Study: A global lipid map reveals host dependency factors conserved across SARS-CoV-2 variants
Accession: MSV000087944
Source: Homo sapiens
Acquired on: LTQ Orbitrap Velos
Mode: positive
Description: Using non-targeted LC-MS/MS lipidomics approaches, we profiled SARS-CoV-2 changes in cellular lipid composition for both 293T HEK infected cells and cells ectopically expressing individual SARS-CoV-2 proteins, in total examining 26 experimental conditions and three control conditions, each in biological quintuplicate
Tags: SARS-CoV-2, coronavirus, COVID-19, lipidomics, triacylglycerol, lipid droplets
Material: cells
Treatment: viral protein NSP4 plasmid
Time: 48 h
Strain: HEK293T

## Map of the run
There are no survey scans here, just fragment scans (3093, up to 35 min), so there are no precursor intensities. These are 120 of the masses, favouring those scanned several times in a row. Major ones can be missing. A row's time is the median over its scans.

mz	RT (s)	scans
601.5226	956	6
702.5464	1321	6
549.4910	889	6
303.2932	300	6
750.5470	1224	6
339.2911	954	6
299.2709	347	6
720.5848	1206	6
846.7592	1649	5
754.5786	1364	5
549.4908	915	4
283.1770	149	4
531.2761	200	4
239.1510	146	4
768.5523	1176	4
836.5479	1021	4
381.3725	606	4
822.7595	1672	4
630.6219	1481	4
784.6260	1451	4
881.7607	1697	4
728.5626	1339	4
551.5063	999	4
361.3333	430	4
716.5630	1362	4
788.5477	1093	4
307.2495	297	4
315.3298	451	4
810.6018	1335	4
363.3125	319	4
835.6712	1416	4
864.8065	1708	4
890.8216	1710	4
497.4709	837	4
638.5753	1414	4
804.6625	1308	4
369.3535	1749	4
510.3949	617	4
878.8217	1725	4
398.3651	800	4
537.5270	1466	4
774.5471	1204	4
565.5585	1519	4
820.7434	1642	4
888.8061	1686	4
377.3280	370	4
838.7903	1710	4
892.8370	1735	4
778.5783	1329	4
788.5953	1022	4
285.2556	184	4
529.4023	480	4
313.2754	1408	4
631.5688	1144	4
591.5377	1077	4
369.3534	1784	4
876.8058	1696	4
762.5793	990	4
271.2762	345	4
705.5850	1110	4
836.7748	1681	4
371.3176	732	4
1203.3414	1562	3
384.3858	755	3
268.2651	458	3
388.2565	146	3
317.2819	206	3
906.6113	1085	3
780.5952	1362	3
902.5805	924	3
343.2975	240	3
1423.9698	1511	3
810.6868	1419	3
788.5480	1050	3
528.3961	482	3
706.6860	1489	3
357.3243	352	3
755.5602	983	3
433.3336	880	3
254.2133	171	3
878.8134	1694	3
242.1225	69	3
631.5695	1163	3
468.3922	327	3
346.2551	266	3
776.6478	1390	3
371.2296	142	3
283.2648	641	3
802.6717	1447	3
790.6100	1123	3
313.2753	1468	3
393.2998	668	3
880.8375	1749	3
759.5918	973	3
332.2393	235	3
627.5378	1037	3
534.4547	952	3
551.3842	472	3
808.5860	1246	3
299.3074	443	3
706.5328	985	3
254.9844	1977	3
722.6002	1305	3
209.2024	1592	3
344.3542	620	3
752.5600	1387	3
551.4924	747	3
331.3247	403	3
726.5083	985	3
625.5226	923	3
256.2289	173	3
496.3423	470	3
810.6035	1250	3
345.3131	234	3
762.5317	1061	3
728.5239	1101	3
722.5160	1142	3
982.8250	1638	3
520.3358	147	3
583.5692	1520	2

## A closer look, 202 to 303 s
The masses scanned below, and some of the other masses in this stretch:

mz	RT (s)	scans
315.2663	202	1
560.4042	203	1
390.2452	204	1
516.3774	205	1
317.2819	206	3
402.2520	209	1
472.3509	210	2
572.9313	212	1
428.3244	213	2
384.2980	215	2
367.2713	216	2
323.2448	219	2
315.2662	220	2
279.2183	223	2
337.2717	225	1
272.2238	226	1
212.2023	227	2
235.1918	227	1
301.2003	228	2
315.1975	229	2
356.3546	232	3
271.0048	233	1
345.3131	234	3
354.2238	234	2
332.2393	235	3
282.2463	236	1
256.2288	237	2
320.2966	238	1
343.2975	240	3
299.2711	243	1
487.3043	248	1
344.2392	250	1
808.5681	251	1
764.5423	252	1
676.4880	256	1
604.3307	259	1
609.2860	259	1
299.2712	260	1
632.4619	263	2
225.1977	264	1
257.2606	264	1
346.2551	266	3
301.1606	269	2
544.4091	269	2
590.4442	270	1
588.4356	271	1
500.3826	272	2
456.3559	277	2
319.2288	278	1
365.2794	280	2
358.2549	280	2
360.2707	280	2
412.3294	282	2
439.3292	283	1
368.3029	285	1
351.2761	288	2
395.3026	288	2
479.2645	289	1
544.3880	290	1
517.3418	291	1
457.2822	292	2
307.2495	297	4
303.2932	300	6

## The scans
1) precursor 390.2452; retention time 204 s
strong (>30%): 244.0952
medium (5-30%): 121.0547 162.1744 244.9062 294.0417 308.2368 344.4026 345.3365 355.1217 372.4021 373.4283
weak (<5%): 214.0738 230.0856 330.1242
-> Best ion formula, uncertain: C26H32NO2+. This scan alone may not settle the call. Much of the strong signal is not assigned to this ion.

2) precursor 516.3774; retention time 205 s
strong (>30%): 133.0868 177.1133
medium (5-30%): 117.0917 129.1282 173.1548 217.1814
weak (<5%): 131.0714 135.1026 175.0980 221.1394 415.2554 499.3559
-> Tentatively CCCCCCOCCOCCOCCOCCOCCOCCOCCOCCOCCO (C24H50O10, [M+NH4]+). Likely class: Organooxygen compounds.
Chance of each structure for C24H50O10 [M+NH4]+: CCCCCCOCCOCCOCCOCCOCCOCCOCCOCCOCCO (0.62); CCC(C)CCOCCOCCOCCOCCOCCOCCOCCOCCOCCO (in silico) (0.03); something else (0.35)
Assigned peaks: 117.0917 = C6H13O2+; 129.1282 = C8H17O+; 131.0714 = C6H11O3+; 133.0868 = C6H13O3+; 173.1548 = C10H21O2+; 177.1133 = C8H17O4+; 217.1814 = C12H25O3+; 221.1394 = C10H21O5+

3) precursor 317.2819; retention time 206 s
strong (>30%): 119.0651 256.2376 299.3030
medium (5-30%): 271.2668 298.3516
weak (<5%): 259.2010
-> The ion is C17H37N2O3+. This scan alone may not settle the call. Much of the strong signal is not assigned to this ion.

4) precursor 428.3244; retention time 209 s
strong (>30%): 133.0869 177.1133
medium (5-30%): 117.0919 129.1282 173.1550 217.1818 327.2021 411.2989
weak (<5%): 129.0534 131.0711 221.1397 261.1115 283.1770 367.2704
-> Tentatively CCCCCCOCCOCCOCCOCCOCCOCCOCCO (C20H42O8, [M+NH4]+). Likely class: Organooxygen compounds.
Chance of each structure for C20H42O8 [M+NH4]+: CCCCCCOCCOCCOCCOCCOCCOCCOCCO (0.51); CCC(C)CCOCCOCCOCCOCCOCCOCCOCCO (0.10); CC(C)(C)CCOCCOCCOCCOCCOCCOCCOCCO (0.06); CCCC(C)COCCOCCOCCOCCOCCOCCOCCO (0.03); something else (0.30)
Assigned peaks: 117.0919 = C6H13O2+; 129.1282 = C8H17O+; 133.0869 = C6H13O3+; 173.1550 = C10H21O2+; 177.1133 = C8H17O4+; 217.1818 = C12H25O3+; 221.1397 = C10H21O5+; 411.2989 = C20H43O8+ (loss of NH3)

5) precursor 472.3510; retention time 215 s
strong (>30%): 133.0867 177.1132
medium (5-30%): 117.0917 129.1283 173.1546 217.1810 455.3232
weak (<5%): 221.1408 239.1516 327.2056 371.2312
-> Tentatively CCCCCCOCCOCCOCCOCCOCCOCCOCCOCCO (C22H46O9, [M+NH4]+). Likely class: Organooxygen compounds.
Chance of each structure for C22H46O9 [M+NH4]+: CCCCCCOCCOCCOCCOCCOCCOCCOCCOCCO (0.65); CCC(C)CCOCCOCCOCCOCCOCCOCCOCCOCCO (0.08); something else (0.27)
Assigned peaks: 117.0917 = C6H13O2+; 129.1283 = C8H17O+; 133.0867 = C6H13O3+; 173.1546 = C10H21O2+; 177.1132 = C8H17O4+; 217.1810 = C12H25O3+; 455.3232 = C22H47O9+ (loss of NH3)

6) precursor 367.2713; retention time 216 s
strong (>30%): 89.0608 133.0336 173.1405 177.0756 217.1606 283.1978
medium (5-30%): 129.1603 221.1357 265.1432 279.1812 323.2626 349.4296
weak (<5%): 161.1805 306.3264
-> The ion is C18H39O7+. This scan alone may not settle the call. Much of the strong signal is not assigned to this ion.

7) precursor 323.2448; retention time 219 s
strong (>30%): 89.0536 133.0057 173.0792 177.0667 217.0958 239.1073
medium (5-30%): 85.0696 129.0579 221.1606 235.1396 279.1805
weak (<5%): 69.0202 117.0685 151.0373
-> The ion is C16H35O6+. This scan alone may not settle the call. Much of the strong signal is not assigned to this ion.

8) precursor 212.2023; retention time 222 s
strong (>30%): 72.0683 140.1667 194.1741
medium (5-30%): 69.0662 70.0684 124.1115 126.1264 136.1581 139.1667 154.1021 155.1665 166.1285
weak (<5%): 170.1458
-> Best ion formula, uncertain: C13H26NO+. This scan alone may not settle the call. Much of the strong signal is not assigned to this ion.

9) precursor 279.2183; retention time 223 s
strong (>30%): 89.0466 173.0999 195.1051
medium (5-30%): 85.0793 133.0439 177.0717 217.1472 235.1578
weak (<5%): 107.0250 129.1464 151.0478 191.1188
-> The ion is C14H31O5+. This scan alone may not settle the call. Much of the strong signal is not assigned to this ion.

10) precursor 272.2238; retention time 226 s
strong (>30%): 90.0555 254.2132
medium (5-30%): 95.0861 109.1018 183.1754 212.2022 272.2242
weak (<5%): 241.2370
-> [M+H]+ of C15H29NO3; a weak lead is 3-(dodecanoylamino)propanoic acid, CCCCCCCCCCCC(=O)NCCC(=O)O or something close to it. Likely class: Fatty Acyls.
Assigned peaks: 90.0555 = C3H8NO2+; 95.0861 = C7H11+; 109.1018 = C8H13+; 183.1754 = C12H23O+ (loss of C3H7NO2); 212.2022 = C13H26NO+ (loss of C2H4O2); 254.2132 = C15H28NO2+ (loss of H2O); 272.2242 = precursor

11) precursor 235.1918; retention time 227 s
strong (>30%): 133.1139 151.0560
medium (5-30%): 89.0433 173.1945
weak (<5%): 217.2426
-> Best ion formula, uncertain: C12H27O4+. This scan alone may not settle the call. Much of the strong signal is not assigned to this ion.

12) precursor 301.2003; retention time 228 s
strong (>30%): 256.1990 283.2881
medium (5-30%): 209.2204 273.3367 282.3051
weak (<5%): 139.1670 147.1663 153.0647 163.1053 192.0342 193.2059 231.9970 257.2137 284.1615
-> The ion is C14H30NaO5+. Another ion of the same compound would help confirm this. Much of the strong signal is not assigned to this ion.

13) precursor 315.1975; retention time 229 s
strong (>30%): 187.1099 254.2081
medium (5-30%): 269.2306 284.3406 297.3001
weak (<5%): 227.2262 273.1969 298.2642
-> Best ion formula, uncertain: C20H27O3+. This scan alone may not settle the call.

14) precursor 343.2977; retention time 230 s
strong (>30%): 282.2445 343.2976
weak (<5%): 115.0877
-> Best ion formula, uncertain: C19H39N2O3+.
Assigned peaks: 282.2445 = C17H32NO2+ (loss of C2H7NO); 343.2976 = precursor

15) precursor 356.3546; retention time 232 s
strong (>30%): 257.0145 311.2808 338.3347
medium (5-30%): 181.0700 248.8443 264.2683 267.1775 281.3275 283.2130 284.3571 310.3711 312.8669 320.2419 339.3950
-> Best ion formula, uncertain: C22H46NO2+. Much of the strong signal is not assigned to this ion.

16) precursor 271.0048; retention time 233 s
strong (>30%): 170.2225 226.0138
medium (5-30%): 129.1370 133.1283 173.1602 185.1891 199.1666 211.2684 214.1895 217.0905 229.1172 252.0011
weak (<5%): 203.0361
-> Reads as inorganic or metal-containing ion. This scan alone may not settle the call.

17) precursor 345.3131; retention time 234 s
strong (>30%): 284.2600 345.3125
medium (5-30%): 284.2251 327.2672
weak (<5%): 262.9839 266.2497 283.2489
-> Best ion formula, uncertain: C19H41N2O3+.
Chance of each structure for C19H40N2O3 [M+H]+: C[N+](C)([O-])CCCNC(=O)CCCCCCCCCCCCCO (in silico) (0.13); something else (0.87)
Assigned peaks: 284.2600 = C17H34NO2+ (loss of C2H7NO); 345.3125 = precursor

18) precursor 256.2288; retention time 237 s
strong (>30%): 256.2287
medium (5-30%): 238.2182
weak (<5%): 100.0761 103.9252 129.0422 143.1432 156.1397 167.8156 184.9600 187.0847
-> Best ion formula, uncertain: C15H30NO2+.
Assigned peaks: 100.0761 = C5H10NO+; 143.1432 = C9H19O+; 156.1397 = C9H18NO+; 238.2182 = C15H28NO+ (loss of H2O); 256.2287 = precursor

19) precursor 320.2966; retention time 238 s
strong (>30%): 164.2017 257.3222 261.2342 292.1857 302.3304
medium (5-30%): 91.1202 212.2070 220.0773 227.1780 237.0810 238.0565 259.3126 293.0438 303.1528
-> Best ion formula, uncertain: C21H38NO+. This scan alone may not settle the call. Much of the strong signal is not assigned to this ion.

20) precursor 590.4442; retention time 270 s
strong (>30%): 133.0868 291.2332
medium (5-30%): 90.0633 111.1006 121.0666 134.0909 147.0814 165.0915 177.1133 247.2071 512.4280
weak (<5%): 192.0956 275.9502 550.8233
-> Ranked ion formulas (unconfirmed): C35H60NO6+, score 0.69. Assuming C35H60NO6+: assigned product ions: 291.2332 C19H31O2+, 247.2071 C17H27O+, 165.0915 C10H13O2+, 147.0814 C10H11O+.

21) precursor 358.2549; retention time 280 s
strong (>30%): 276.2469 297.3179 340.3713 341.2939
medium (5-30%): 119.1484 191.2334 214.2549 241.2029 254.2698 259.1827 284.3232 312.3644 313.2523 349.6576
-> Best ion formula, uncertain: C26H32N+. This scan alone may not settle the call. Much of the strong signal is not assigned to this ion.

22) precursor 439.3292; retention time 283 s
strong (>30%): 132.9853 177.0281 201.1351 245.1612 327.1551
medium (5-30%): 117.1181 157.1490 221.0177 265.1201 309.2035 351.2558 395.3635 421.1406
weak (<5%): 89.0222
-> The ion is C22H47O8+. This scan alone may not settle the call. Much of the strong signal is not assigned to this ion.

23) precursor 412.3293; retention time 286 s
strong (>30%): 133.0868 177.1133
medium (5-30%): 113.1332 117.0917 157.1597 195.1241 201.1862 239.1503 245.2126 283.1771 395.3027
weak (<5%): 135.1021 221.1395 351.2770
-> Tentatively CCCCCCCCOCCOCCOCCOCCOCCOCCO (C20H42O7, [M+NH4]+). Likely class: Organooxygen compounds.
Chance of each structure for C20H42O7 [M+NH4]+: CCCCCCCCOCCOCCOCCOCCOCCOCCO (0.54); something else (0.46)
Assigned peaks: 113.1332 = C8H17+; 117.0917 = C6H13O2+; 133.0868 = C6H13O3+; 157.1597 = C10H21O+; 177.1133 = C8H17O4+; 195.1241 = C8H19O5+; 201.1862 = C12H25O2+; 239.1503 = C10H23O6+; 283.1771 = C12H27O7+; 395.3027 = C20H43O7+ (loss of NH3)

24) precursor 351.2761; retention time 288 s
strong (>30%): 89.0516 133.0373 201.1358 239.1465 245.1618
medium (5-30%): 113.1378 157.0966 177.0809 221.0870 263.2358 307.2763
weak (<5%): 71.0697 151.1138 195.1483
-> Best ion formula, uncertain: C18H39O6+. Much of the strong signal is not assigned to this ion.

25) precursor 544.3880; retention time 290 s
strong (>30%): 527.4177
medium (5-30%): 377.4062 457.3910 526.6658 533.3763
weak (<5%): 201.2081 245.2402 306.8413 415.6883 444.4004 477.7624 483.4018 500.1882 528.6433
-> Best ion formula, uncertain: C29H54NO8+. This scan alone may not settle the call. Much of the strong signal is not assigned to this ion.

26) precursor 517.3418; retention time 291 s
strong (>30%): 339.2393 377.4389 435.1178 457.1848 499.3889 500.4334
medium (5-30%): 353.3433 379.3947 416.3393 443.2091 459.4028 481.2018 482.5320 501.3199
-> Best ion formula, uncertain: C28H45N4O5+. This scan alone may not settle the call. Much of the strong signal is not assigned to this ion.

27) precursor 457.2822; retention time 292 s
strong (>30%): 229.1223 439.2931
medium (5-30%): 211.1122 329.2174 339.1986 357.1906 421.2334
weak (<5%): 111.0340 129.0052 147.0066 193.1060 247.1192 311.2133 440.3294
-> Best ion formula, uncertain: C24H41O8+. This scan alone may not settle the call.

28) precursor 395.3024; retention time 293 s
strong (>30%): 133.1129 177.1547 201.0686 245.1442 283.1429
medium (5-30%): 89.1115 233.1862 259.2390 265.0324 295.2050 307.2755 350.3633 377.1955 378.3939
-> Best ion formula, uncertain: C20H43O7+. This scan alone may not settle the call. Much of the strong signal is not assigned to this ion.

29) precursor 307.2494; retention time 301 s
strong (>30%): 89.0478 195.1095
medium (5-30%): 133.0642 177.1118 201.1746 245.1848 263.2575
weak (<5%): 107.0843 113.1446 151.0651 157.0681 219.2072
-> The ion is C16H35O5+. This scan alone may not settle the call. Much of the strong signal is not assigned to this ion.

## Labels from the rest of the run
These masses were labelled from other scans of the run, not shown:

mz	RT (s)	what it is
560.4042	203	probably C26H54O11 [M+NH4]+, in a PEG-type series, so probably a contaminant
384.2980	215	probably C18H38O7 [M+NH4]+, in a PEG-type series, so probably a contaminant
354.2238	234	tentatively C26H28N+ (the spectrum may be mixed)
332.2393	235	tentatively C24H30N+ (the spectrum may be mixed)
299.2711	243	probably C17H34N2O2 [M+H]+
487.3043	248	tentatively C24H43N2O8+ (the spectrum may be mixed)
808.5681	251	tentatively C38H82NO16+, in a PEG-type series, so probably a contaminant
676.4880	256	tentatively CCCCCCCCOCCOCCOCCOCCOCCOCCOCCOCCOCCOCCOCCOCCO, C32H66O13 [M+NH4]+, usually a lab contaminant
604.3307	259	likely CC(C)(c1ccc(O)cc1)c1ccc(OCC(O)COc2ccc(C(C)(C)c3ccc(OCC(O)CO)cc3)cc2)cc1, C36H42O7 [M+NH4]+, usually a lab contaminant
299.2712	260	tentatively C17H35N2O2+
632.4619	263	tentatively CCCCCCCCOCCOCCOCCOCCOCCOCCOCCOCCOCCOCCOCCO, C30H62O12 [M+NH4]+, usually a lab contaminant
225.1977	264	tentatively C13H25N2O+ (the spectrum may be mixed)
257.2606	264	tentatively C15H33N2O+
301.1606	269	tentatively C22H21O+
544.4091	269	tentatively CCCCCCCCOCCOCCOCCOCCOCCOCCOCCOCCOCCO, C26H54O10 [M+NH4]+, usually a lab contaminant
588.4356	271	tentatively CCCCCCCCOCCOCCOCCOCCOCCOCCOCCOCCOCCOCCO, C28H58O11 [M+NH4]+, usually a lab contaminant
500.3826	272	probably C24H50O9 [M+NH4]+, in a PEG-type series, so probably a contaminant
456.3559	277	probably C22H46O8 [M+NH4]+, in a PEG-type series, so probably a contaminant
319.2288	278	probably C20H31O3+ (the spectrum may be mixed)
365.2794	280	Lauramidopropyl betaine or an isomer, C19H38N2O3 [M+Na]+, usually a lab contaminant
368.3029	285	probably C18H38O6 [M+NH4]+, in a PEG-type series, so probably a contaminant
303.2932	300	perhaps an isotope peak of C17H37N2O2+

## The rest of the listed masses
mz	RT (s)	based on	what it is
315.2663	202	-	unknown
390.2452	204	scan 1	tentatively C26H32NO2+ (the spectrum may be mixed)
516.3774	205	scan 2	tentatively CCCCCCOCCOCCOCCOCCOCCOCCOCCOCCOCCO, C24H50O10 [M+NH4]+, usually a lab contaminant
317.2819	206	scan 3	probably C17H37N2O3+ (the spectrum may be mixed)
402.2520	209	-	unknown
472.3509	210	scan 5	tentatively CCCCCCOCCOCCOCCOCCOCCOCCOCCOCCO, C22H46O9 [M+NH4]+, usually a lab contaminant
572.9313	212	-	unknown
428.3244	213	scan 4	tentatively CCCCCCOCCOCCOCCOCCOCCOCCOCCO, C20H42O8 [M+NH4]+, usually a lab contaminant
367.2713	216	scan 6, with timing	probably [M+H]+ of the molecule that gives 384.2980 (C18H38O7), in a PEG-type series, so probably a contaminant
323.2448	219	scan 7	probably C16H35O6+ (the spectrum may be mixed)
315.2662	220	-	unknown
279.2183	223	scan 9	probably C14H31O5+ (the spectrum may be mixed)
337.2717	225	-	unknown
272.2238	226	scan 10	tentatively 3-(dodecanoylamino)propanoic acid or an isomer, C15H29NO3 [M+H]+
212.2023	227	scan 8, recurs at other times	tentatively C13H26NO+ (the spectrum may be mixed) (perhaps background, or a peak's tail)
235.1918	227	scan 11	tentatively C12H27O4+ (the spectrum may be mixed)
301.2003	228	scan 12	probably C14H30NaO5+ (the spectrum may be mixed)
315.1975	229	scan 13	tentatively C20H27O3+
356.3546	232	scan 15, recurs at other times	tentatively C22H46NO2+ (the spectrum may be mixed) (perhaps background, or a peak's tail)
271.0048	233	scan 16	probably an inorganic or metal-containing ion
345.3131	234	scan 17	tentatively C19H41N2O3+
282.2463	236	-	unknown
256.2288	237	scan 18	tentatively C15H30NO2+
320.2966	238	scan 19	tentatively C21H38NO+ (the spectrum may be mixed)
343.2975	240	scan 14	tentatively C19H39N2O3+
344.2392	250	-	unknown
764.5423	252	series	likely a PEG-type polymer or detergent, one of a series with steps of C2H4O
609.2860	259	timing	probably [M+Na]+ of the molecule that gives 604.3307 (C36H42O7), usually a lab contaminant
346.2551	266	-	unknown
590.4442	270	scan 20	unknown
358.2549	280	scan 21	tentatively C26H32N+ (the spectrum may be mixed)
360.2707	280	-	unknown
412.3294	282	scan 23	tentatively CCCCCCCCOCCOCCOCCOCCOCCOCCO, C20H42O7 [M+NH4]+, usually a lab contaminant
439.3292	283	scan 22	probably C22H47O8+ (the spectrum may be mixed), in a PEG-type series, so probably a contaminant
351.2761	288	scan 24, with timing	probably [M+H]+ of the molecule that gives 368.3029 (C18H38O6), in a PEG-type series, so probably a contaminant
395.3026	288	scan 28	tentatively C20H43O7+ (the spectrum may be mixed), in a PEG-type series, so probably a contaminant
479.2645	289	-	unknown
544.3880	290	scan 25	tentatively C29H54NO8+ (the spectrum may be mixed)
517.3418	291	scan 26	tentatively C28H45N4O5+ (the spectrum may be mixed)
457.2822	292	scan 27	tentatively C24H41O8+
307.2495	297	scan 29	probably C16H35O5+ (the spectrum may be mixed), in a PEG-type series, so probably a contaminant

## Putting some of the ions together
- At 215 s, 2 masses probably come from one molecule, C18H38O7, in a PEG-type series, so probably a contaminant: 384.2980 [M+NH4]+ and 367.2713 [M+H]+.
- At 259 s, 2 masses probably come from one molecule, likely CC(C)(c1ccc(O)cc1)c1ccc(OCC(O)COc2ccc(C(C)(C)c3ccc(OCC(O)CO)cc3)cc2)cc1 (C36H42O7), usually a lab contaminant: 604.3307 [M+NH4]+ and 609.2860 [M+Na]+.
- At 285 s, 2 masses probably come from one molecule, C18H38O6, in a PEG-type series, so probably a contaminant: 368.3029 [M+NH4]+ and 351.2761 [M+H]+.